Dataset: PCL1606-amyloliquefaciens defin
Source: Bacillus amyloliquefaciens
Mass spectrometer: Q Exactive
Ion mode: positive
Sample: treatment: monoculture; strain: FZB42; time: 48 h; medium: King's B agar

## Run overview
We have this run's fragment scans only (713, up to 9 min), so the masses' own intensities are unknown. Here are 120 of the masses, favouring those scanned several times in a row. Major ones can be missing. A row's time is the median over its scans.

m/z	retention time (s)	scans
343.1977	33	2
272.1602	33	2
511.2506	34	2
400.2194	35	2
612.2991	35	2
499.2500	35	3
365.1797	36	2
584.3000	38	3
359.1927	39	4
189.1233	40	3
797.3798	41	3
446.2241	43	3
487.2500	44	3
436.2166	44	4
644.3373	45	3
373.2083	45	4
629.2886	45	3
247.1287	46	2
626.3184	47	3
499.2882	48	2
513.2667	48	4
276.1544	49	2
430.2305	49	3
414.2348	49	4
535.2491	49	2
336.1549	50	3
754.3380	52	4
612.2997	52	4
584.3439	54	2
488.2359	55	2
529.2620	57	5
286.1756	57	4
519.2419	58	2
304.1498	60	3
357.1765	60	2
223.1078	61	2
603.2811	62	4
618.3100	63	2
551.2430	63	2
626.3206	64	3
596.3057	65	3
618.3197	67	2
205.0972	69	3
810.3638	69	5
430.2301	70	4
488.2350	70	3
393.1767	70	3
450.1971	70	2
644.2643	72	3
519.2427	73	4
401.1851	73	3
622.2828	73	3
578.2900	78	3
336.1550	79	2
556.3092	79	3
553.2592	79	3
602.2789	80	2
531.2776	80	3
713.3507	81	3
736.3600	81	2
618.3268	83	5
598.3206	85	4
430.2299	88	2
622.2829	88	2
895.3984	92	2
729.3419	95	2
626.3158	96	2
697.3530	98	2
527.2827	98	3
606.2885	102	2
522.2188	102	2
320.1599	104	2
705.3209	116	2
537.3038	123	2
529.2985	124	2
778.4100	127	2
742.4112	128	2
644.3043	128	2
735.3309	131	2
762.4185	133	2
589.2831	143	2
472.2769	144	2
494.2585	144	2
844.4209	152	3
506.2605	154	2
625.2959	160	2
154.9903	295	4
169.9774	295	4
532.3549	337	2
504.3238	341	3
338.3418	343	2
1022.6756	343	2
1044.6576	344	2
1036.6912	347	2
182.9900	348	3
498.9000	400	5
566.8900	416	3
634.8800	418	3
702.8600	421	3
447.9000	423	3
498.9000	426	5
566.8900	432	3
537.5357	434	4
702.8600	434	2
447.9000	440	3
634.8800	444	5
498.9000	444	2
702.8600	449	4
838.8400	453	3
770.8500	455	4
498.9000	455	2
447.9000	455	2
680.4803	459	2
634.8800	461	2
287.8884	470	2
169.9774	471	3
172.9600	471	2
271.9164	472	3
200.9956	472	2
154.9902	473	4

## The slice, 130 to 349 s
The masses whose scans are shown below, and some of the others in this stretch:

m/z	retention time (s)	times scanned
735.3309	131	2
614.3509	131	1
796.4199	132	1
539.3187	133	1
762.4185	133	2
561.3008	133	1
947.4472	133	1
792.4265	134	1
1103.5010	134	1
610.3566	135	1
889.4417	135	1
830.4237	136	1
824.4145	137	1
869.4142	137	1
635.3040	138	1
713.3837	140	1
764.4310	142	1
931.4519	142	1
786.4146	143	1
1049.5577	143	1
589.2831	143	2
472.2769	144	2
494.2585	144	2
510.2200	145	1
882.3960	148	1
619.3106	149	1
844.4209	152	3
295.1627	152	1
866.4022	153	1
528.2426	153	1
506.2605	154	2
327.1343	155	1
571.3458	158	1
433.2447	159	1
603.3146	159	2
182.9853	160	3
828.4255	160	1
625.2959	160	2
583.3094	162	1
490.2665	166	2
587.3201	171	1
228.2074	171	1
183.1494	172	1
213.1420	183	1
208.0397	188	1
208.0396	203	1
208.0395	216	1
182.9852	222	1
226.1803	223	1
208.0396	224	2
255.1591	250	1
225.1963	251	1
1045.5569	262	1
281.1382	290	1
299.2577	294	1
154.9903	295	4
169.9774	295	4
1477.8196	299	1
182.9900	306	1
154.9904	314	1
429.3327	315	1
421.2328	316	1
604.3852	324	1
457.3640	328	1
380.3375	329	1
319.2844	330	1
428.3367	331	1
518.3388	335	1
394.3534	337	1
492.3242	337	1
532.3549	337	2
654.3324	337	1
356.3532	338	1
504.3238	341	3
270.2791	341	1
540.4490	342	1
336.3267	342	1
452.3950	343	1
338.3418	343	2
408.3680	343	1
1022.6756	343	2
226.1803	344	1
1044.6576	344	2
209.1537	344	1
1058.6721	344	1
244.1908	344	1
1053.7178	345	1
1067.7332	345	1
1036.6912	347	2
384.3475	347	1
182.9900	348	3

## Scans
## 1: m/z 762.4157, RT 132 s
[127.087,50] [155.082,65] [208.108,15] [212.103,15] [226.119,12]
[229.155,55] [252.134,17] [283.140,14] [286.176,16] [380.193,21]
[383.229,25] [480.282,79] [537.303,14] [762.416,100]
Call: Best ion formula, uncertain: C35H56N9O10+.

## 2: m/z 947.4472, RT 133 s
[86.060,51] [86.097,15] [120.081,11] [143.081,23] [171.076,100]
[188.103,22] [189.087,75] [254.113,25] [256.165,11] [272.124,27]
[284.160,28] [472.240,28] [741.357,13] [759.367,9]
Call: [M+H]+ of C42H62N10O15; a weak lead is CC(C)CC(NC(=O)CNC(=O)C1CC(O)CN1C(=O)C(NC(=O)CNC(=O)C1CC(O)CN1C(=O)C(Cc1ccccc1)NC(=O)CN)C(C)O)C(=O)N1CC(O)CC1C(=O)NCC(=O)O or something close to it.

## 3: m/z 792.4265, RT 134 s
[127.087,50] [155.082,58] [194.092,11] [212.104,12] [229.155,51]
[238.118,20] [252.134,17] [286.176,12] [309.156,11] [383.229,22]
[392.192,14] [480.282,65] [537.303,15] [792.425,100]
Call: Assigned ions: 286.176 C13H24N3O4+, 252.134 C12H18N3O3+, 238.118 C11H16N3O3+, 229.155 C11H21N2O3+, 155.082 C7H11N2O2+, 127.087 C6H11N2O+. Best ion formula, uncertain: C36H58N9O11+.

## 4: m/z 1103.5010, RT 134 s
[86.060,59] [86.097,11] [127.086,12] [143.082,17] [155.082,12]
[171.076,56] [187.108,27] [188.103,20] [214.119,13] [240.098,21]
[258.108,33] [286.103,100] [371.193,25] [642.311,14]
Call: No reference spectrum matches. No formula scored well. Small ions: 171.076 C7H11N2O3+, 155.082 C7H11N2O2+, 143.082 C6H11N2O2+, 86.097 C5H12N+, 86.060 C4H8NO+.

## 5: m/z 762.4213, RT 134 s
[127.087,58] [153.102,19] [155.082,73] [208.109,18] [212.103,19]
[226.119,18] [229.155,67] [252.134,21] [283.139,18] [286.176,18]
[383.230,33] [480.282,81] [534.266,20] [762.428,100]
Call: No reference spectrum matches. No formula scored well. Small ions: 155.082 C7H11N2O2+, 153.102 C8H13N2O+, 127.087 C6H11N2O+.

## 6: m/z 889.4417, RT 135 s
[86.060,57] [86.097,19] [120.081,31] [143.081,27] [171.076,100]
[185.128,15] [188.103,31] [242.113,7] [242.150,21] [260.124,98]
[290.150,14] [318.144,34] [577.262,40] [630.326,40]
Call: Peaks explained: 260.124 C10H18N3O5+, 171.076 C7H11N2O3+, 120.081 C8H10N+, 86.060 C4H8NO+. Best ion formula, uncertain: C40H61N10O13+.

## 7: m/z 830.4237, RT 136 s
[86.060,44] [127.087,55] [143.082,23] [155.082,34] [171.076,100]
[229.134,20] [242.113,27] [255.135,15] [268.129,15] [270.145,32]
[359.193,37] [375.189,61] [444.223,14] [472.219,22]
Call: Best ion formula, uncertain: C35H60N9O14+. A better scan would help confirm this.

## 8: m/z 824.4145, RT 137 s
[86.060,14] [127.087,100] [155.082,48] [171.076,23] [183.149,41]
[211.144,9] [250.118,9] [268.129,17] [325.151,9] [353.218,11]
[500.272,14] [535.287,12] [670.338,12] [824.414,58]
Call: Peaks explained: 155.082 C7H11N2O2+, 127.087 C6H11N2O+. Likely formula C36H57N9O13 ([M+H]+, ion C36H58N9O13+).

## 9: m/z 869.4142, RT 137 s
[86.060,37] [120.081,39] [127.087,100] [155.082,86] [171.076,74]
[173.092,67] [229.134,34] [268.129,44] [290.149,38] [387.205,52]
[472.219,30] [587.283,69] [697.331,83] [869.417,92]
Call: Best ion formula, uncertain: C40H57N10O12+.

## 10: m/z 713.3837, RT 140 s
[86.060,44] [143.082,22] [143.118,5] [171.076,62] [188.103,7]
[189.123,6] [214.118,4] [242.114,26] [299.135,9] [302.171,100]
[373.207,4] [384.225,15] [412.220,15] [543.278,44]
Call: Assigned ions: 543.278 C23H39N6O9+, 302.171 C13H24N3O5+, 171.076 C7H11N2O3+, 86.060 C4H8NO+. Best ion formula, uncertain: C31H53N8O11+.

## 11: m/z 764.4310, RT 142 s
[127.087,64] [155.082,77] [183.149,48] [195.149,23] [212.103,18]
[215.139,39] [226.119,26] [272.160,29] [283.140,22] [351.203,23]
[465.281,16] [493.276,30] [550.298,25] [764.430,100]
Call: Best ion formula, uncertain: C35H58N9O10+.
Candidates for C35H57N9O10 [M+H]+, with the chance of each: CCC(C)C(NC(=O)C1CCCN1C(=O)CNC(=O)C(C)NC(=O)C1CCCN1C(=O)CN)C(=O)NCC(=O)N1CCCC1C(=O)NC(C(=O)O)C(C)C 19% | CC(C)CC(NC(=O)C1CCCN1C(=O)CNC(=O)C(C)NC(=O)C1CCCN1C(=O)CN)C(=O)NCC(=O)N1CCCC1C(=O)NC(C(=O)O)C(C)C (in silico) 7% | none of these 74%

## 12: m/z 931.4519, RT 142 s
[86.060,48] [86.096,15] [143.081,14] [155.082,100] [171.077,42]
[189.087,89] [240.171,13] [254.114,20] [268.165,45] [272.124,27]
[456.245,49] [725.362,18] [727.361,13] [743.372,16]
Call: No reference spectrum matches. No formula scored well. Small ions: 171.077 C7H11N2O3+, 155.082 C7H11N2O2+, 143.081 C6H11N2O2+, 86.096 C5H12N+, 86.060 C4H8NO+.

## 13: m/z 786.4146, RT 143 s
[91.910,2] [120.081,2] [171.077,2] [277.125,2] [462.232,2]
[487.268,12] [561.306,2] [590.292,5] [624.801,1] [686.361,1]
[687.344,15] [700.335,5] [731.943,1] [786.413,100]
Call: Best ion formula, uncertain: C35H57N9NaO10+. Another ion of the same compound would help confirm this.

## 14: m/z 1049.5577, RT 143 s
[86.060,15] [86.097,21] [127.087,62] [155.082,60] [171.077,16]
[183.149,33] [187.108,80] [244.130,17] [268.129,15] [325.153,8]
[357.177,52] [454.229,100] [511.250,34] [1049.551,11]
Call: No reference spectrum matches. No formula scored well. Small ions: 171.077 C7H11N2O3+, 155.082 C7H11N2O2+, 127.087 C6H11N2O+, 86.097 C5H12N+, 86.060 C4H8NO+. Often a marker: 86.097 (leucine or isoleucine immonium); isomers are possible.

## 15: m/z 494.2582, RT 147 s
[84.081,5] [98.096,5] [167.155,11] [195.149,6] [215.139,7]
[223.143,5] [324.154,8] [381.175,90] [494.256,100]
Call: Likely formula C21H37N5O7 ([M+Na]+, ion C21H37N5NaO7+). A better scan would help confirm this.

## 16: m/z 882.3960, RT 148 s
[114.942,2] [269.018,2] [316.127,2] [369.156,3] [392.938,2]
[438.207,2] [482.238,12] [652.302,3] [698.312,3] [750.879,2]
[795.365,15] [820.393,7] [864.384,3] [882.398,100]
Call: Likely formula C39H57N9O13 ([M+Na]+, ion C39H57N9NaO13+). Another ion of the same compound would help confirm this.

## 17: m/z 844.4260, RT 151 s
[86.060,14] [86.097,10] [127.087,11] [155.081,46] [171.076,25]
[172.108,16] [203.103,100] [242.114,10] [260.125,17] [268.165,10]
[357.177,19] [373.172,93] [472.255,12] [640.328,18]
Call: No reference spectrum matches. No formula scored well. Small ions: 172.108 C7H14N3O2+, 171.076 C7H11N2O3+, 155.081 C7H11N2O2+, 127.087 C6H11N2O+, 86.060 C4H8NO+.

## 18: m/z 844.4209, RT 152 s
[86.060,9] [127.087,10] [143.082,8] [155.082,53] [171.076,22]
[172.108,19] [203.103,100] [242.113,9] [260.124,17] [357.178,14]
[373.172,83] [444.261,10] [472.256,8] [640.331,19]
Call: Best ion formula, uncertain: C39H58N9O12+.

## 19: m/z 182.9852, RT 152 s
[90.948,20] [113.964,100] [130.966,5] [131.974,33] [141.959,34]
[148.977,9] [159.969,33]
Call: Reads as inorganic or metal-containing ion.

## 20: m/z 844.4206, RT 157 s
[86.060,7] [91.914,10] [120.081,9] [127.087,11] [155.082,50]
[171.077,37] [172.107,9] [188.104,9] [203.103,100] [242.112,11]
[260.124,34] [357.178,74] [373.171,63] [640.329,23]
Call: Best ion formula, uncertain: C39H58N9O12+.

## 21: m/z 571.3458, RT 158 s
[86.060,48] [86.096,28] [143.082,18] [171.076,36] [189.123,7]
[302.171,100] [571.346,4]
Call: Fragments: 302.171 C13H24N3O5+, 86.060 C4H8NO+. Best ion formula, uncertain: C26H47N6O8+.

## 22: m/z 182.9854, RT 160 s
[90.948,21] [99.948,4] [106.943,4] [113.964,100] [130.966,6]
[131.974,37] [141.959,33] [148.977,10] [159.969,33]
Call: Reads as inorganic or metal-containing ion.

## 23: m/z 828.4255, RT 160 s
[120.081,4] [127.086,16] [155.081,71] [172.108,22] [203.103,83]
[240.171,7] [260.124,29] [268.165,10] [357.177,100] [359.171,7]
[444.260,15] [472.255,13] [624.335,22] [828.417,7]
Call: Likely formula C39H57N9O11 ([M+H]+, ion C39H58N9O11+).

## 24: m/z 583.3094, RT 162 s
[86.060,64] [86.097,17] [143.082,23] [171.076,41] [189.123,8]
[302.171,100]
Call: Peaks explained: 302.171 C13H24N3O5+, 86.060 C4H8NO+. Best ion formula, uncertain: C26H43N6O9+.

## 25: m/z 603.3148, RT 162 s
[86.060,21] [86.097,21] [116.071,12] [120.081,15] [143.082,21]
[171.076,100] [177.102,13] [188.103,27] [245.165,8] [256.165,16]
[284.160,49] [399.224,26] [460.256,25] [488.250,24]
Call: Likely formula C29H42N6O8 ([M+H]+, ion C29H43N6O8+).

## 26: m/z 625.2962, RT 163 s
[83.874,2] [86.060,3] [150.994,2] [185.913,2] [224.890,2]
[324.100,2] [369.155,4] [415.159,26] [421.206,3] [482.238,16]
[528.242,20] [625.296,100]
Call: Comes out with scan 25, and together they fit one molecule, C29H42N6O8, as [M+H]+ there and [M+Na]+ here. The ion is then C29H42N6NaO8+.

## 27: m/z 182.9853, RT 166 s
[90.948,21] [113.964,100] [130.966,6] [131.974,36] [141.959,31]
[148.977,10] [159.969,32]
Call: Reads as inorganic or metal-containing ion.

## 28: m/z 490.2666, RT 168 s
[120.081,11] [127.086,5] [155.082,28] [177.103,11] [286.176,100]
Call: Assigned ions: 286.176 C13H24N3O4+, 155.082 C7H11N2O2+, 120.081 C8H10N+. Likely formula C24H35N5O6 ([M+H]+, ion C24H36N5O6+).

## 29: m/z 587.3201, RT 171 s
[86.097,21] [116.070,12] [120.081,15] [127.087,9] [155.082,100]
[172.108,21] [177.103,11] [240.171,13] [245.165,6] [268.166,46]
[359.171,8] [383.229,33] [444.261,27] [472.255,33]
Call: Likely formula C29H42N6O7 ([M+H]+, ion C29H43N6O7+). Class: Polypeptides.
Candidates for C29H42N6O7 [M+H]+, with the chance of each: CCC(C)C(NC(=O)CNC(=O)C1CCCN1C(=O)C(Cc1ccccc1)NC(=O)CN)C(=O)N1CCCC1C(=O)O (in silico) 9% | CC(C)CC(NC(=O)CNC(=O)C1CCCN1C(=O)C(Cc1ccccc1)NC(=O)CN)C(=O)N1CCCC1C(=O)O (in silico) 4% | none of these 87%

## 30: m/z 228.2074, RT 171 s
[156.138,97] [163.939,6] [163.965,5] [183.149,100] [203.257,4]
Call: Best ion formula, uncertain: C12H26N3O+.

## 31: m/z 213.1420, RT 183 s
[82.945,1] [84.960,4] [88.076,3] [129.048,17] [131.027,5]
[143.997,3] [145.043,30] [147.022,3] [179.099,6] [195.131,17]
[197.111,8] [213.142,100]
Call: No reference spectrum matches. No formula scored well. Neutral losses: H2O to 195.131.

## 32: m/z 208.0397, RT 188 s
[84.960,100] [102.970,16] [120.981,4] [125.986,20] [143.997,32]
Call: Likely calcium adduct ion: CaC7H10N3O2+.

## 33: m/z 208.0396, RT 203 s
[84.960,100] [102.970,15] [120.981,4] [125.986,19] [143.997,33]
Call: Likely calcium adduct ion: CaC7H10N3O2+.

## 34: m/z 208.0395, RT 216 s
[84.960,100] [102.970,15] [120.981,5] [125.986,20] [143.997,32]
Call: Likely calcium adduct ion: CaC7H10N3O2+.

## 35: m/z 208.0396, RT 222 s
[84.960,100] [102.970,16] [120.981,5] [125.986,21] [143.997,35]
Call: Likely calcium adduct ion: CaC7H10N3O2+.

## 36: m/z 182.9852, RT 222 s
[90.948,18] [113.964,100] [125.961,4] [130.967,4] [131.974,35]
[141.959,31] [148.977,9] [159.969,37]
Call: Reads as inorganic or metal-containing ion.

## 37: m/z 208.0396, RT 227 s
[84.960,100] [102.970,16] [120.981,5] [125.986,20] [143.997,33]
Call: Likely calcium adduct ion: CaC7H10N3O2+.

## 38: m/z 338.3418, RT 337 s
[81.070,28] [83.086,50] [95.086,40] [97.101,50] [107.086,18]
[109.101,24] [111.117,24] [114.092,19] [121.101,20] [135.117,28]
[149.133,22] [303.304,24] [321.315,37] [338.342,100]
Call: Composition C22H44NO+; not identified further.

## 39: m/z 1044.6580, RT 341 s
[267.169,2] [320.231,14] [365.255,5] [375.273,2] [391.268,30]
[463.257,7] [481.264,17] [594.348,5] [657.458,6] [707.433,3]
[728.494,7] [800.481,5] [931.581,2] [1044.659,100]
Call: Fragments: 320.231 C16H31N3NaO2+, 267.169 C12H24N2NaO3+. [M+Na]+ of Surfactin B (C52H91N7O13); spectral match. CC(C)CCCCCCCCC1CC(=O)NC(CCC(=O)O)C(=O)NC(CC(C)C)C(=O)NC(CC(C)C)C(=O)NC(C(C)C)C(=O)NC(CC(=O)O)C(=O)NC(CC(C)C)C(=O)NC(CC(C)C)C(=O)O1 The spectrum does not place double bonds or branches.

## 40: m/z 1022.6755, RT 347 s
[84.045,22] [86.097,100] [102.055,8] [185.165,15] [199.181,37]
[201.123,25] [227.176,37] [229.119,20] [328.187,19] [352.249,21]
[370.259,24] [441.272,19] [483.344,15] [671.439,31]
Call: Elutes with scan 39, and together they fit one molecule, C52H91N7O13, as [M+Na]+ there and [M+H]+ here. The ion is then C52H92N7O13+.

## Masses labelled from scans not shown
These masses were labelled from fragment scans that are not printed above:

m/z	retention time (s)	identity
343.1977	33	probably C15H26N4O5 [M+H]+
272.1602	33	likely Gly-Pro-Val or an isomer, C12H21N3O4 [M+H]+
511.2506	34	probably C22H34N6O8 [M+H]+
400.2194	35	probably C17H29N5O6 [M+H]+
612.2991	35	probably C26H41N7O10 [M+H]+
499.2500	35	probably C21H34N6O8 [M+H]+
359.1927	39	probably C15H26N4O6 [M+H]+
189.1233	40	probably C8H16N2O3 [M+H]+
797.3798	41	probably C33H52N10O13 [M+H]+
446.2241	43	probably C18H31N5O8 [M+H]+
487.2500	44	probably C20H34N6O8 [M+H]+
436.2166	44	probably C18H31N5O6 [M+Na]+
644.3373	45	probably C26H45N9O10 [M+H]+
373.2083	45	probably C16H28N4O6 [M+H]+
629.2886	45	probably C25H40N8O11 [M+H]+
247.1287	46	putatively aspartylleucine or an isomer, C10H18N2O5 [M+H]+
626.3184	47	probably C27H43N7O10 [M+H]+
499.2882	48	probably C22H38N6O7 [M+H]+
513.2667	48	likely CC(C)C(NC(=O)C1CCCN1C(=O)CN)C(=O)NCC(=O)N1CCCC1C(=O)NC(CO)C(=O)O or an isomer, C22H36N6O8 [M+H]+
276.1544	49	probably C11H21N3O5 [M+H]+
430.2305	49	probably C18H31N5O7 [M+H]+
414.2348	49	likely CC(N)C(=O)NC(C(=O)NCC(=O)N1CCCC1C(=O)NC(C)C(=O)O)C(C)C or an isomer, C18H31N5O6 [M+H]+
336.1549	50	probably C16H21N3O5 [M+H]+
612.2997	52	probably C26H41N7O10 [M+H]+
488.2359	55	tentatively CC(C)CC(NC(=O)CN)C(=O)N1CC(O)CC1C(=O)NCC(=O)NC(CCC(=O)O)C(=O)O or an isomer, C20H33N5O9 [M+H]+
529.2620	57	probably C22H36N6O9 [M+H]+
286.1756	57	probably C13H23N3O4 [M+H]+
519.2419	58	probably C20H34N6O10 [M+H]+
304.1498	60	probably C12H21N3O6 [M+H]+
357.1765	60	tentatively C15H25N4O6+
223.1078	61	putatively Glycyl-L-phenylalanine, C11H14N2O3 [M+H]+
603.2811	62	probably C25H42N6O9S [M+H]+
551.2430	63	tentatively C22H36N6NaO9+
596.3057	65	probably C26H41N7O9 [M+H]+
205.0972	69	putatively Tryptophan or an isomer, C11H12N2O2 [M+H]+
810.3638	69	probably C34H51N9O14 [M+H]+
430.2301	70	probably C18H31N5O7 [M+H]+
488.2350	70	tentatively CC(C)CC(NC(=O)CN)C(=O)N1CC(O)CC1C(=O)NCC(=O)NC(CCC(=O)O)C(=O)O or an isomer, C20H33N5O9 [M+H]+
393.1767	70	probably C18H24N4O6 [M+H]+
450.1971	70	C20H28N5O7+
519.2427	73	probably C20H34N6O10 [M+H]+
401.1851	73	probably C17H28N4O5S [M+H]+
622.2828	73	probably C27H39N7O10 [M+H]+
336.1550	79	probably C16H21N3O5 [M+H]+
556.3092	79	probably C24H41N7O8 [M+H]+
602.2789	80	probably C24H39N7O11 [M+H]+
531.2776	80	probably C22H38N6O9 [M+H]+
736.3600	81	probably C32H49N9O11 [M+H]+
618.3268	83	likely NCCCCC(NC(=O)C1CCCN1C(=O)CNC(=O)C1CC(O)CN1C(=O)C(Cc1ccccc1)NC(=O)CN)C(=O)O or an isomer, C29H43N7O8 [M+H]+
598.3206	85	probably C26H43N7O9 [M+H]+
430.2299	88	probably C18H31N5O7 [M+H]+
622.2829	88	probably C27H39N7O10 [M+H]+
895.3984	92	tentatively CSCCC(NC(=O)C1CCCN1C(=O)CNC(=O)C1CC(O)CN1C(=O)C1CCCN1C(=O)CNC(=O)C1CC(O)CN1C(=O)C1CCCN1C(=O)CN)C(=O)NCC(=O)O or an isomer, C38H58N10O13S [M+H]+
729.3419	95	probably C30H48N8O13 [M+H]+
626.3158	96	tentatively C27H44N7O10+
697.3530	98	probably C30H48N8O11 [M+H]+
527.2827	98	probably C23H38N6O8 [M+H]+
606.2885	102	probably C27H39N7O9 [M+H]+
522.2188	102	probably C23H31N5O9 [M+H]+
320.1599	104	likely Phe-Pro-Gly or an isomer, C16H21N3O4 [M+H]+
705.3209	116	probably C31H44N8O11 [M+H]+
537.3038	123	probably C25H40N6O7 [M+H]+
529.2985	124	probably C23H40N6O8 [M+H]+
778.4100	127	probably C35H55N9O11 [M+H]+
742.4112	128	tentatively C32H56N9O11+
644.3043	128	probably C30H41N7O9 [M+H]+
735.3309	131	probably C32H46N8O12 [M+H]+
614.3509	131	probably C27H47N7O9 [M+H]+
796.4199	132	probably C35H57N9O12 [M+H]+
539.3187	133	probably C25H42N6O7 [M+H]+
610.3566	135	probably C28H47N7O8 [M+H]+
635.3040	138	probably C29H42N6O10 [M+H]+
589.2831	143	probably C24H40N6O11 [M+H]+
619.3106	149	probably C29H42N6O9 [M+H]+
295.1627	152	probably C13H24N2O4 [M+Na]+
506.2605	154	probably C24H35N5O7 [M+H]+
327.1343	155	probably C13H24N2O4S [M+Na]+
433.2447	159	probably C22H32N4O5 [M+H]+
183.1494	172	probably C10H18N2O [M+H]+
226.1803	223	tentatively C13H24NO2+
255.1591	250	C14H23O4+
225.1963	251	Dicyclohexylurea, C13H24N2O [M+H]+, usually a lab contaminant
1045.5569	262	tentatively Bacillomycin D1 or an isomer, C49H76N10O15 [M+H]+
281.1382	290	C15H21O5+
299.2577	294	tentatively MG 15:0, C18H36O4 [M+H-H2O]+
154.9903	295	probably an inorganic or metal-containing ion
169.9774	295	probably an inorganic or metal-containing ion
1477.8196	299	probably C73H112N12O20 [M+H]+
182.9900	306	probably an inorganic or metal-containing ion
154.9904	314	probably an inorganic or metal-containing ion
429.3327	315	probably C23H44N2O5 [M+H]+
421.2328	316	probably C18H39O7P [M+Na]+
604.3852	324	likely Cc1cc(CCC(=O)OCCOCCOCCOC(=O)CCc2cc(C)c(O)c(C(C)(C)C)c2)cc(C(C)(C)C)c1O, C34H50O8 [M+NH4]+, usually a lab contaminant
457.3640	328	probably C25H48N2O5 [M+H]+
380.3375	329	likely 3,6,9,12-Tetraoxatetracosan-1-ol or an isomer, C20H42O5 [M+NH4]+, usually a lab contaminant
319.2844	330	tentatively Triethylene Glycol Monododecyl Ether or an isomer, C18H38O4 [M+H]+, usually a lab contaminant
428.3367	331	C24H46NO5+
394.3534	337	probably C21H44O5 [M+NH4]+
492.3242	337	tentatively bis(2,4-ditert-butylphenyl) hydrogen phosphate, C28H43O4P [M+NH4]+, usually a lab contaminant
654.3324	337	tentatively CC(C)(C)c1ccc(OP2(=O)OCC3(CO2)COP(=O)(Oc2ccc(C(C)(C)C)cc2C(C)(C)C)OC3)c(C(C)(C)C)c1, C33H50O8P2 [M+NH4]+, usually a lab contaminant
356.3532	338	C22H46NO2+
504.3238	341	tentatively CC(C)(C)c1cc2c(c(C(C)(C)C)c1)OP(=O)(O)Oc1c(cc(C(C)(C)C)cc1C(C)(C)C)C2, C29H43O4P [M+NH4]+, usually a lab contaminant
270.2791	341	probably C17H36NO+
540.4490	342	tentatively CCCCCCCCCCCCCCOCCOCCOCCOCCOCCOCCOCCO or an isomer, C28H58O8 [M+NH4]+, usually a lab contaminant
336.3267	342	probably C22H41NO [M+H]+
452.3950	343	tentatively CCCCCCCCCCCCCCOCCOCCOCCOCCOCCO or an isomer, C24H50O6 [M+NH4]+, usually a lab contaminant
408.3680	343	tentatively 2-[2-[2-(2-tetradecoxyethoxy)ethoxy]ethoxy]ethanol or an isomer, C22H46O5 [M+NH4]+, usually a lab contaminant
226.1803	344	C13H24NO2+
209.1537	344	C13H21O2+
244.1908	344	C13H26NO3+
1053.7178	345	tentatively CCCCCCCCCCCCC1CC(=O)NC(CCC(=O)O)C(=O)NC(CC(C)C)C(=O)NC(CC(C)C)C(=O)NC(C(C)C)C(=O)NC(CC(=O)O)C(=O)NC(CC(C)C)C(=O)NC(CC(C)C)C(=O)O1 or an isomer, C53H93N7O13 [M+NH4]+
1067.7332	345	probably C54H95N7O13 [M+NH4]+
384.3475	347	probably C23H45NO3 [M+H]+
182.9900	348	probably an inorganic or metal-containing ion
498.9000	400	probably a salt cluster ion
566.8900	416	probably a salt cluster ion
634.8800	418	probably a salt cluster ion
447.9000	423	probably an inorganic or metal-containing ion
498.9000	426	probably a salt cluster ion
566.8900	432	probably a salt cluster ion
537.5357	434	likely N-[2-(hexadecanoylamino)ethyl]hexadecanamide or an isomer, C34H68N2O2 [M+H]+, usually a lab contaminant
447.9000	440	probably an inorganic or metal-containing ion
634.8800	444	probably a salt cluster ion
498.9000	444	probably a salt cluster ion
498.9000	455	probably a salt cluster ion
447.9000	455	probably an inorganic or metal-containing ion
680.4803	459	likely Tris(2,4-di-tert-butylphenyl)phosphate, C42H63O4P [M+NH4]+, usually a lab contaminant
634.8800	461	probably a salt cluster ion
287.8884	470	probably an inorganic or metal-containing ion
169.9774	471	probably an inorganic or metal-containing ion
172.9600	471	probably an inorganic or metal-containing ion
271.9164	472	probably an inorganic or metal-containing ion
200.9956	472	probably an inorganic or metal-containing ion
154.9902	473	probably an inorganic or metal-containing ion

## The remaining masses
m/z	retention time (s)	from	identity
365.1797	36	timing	probably [M+Na]+ of the molecule that gives 343.1977 (C15H26N4O5)
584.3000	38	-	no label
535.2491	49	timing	probably [M+Na]+ of the molecule that gives 513.2667 (C22H36N6O8)
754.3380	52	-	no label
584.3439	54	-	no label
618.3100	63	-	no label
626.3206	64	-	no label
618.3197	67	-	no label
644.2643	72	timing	probably [M+Na]+ of the molecule that gives 622.2828 (C27H39N7O10)
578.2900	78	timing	probably [M+Na]+ of the molecule that gives 556.3092 (C24H41N7O8)
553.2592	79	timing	probably [M+Na]+ of the molecule that gives 531.2776 (C22H38N6O9)
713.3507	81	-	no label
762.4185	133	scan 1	tentatively C35H56N9O10+
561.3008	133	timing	probably [M+Na]+ of the molecule that gives 539.3187 (C25H42N6O7)
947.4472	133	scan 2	tentatively CC(C)CC(NC(=O)CNC(=O)C1CC(O)CN1C(=O)C(NC(=O)CNC(=O)C1CC(O)CN1C(=O)C(Cc1ccccc1)NC(=O)CN)C(C)O)C(=O)N1CC(O)CC1C(=O)NCC(=O)O or an isomer, C42H62N10O15 [M+H]+
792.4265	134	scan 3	tentatively C36H58N9O11+
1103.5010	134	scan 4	no label
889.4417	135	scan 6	tentatively C40H61N10O13+
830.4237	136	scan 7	tentatively C35H60N9O14+
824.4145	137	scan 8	probably C36H57N9O13 [M+H]+
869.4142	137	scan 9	tentatively C40H57N10O12+
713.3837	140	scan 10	tentatively C31H53N8O11+
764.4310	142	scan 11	tentatively C35H58N9O10+
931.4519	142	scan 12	no label
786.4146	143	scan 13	tentatively C35H57N9NaO10+
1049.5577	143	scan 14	no label
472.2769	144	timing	probably [M+H]+ of the molecule that gives 494.2585 (C21H37N5O7)
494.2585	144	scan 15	probably C21H37N5O7 [M+Na]+
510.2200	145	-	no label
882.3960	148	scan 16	probably C39H57N9O13 [M+Na]+
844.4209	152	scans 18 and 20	tentatively C39H58N9O12+
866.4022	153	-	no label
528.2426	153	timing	probably [M+Na]+ of the molecule that gives 506.2605 (C24H35N5O7)
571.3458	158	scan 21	tentatively C26H47N6O8+
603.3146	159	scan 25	probably C29H42N6O8 [M+H]+
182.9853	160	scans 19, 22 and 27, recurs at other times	probably an inorganic or metal-containing ion (perhaps background, or a peak's tail)
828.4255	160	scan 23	probably C39H57N9O11 [M+H]+
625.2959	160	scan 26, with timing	probably [M+Na]+ of the molecule that gives 603.3146 (C29H42N6O8)
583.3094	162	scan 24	tentatively C26H43N6O9+
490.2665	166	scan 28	probably C24H35N5O6 [M+H]+
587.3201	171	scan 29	probably C29H42N6O7 [M+H]+
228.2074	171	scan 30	tentatively C12H26N3O+
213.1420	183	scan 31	no label
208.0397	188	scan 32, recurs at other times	probably a calcium adduct ion (perhaps background, or a peak's tail)
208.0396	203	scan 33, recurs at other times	probably a calcium adduct ion (perhaps background, or a peak's tail)
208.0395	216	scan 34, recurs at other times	probably a calcium adduct ion (perhaps background, or a peak's tail)
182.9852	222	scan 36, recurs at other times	probably an inorganic or metal-containing ion (perhaps background, or a peak's tail)
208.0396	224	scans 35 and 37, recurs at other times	probably a calcium adduct ion (perhaps background, or a peak's tail)
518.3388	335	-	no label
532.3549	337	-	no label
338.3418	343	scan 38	C22H44NO+
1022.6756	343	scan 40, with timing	probably [M+H]+ of the molecule that gives 1044.6576 (putatively Surfactin B or an isomer)
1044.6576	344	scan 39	putatively Surfactin B or an isomer, C52H91N7O13 [M+Na]+
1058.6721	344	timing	probably [M+Na]+ of the molecule that gives 1053.7178 (C53H93N7O13)
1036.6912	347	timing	probably [M+H]+ of the molecule that gives 1053.7178 (C53H93N7O13)
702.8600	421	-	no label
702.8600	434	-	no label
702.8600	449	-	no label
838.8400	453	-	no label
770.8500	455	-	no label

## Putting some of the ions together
- At 33 s, 2 masses probably come from one molecule, C15H26N4O5: 343.1977 [M+H]+ and 365.1797 [M+Na]+.
- At 48 s, 2 masses probably come from one molecule, likely CC(C)C(NC(=O)C1CCCN1C(=O)CN)C(=O)NCC(=O)N1CCCC1C(=O)NC(CO)C(=O)O or an isomer (C22H36N6O8): 513.2667 [M+H]+ and 535.2491 [M+Na]+.
- At 73 s, 2 masses probably come from one molecule, C27H39N7O10: 622.2828 [M+H]+ and 644.2643 [M+Na]+.
- At 79 s, 2 masses probably come from one molecule, C24H41N7O8: 556.3092 [M+H]+ and 578.2900 [M+Na]+.
- At 80 s, 2 masses probably come from one molecule, C22H38N6O9: 531.2776 [M+H]+ and 553.2592 [M+Na]+.
- At 133 s, 2 masses probably come from one molecule, C25H42N6O7: 539.3187 [M+H]+ and 561.3008 [M+Na]+.
- At 144 s, 2 masses probably come from one molecule, C21H37N5O7: 494.2585 [M+Na]+ and 472.2769 [M+H]+.
- At 154 s, 2 masses probably come from one molecule, C24H35N5O7: 506.2605 [M+H]+ and 528.2426 [M+Na]+.
- At 159 s, 2 masses probably come from one molecule, C29H42N6O8: 603.3146 [M+H]+ and 625.2959 [M+Na]+.
- At 344 s, 2 masses probably come from one molecule, putatively Surfactin B or an isomer (C52H91N7O13): 1044.6576 [M+Na]+ and 1022.6756 [M+H]+.
- At 345 s, 3 masses probably come from one molecule, tentatively CCCCCCCCCCCCC1CC(=O)NC(CCC(=O)O)C(=O)NC(CC(C)C)C(=O)NC(CC(C)C)C(=O)NC(C(C)C)C(=O)NC(CC(=O)O)C(=O)NC(CC(C)C)C(=O)NC(CC(C)C)C(=O)O1 or an isomer (C53H93N7O13): 1053.7178 [M+NH4]+, 1036.6912 [M+H]+ and 1058.6721 [M+Na]+.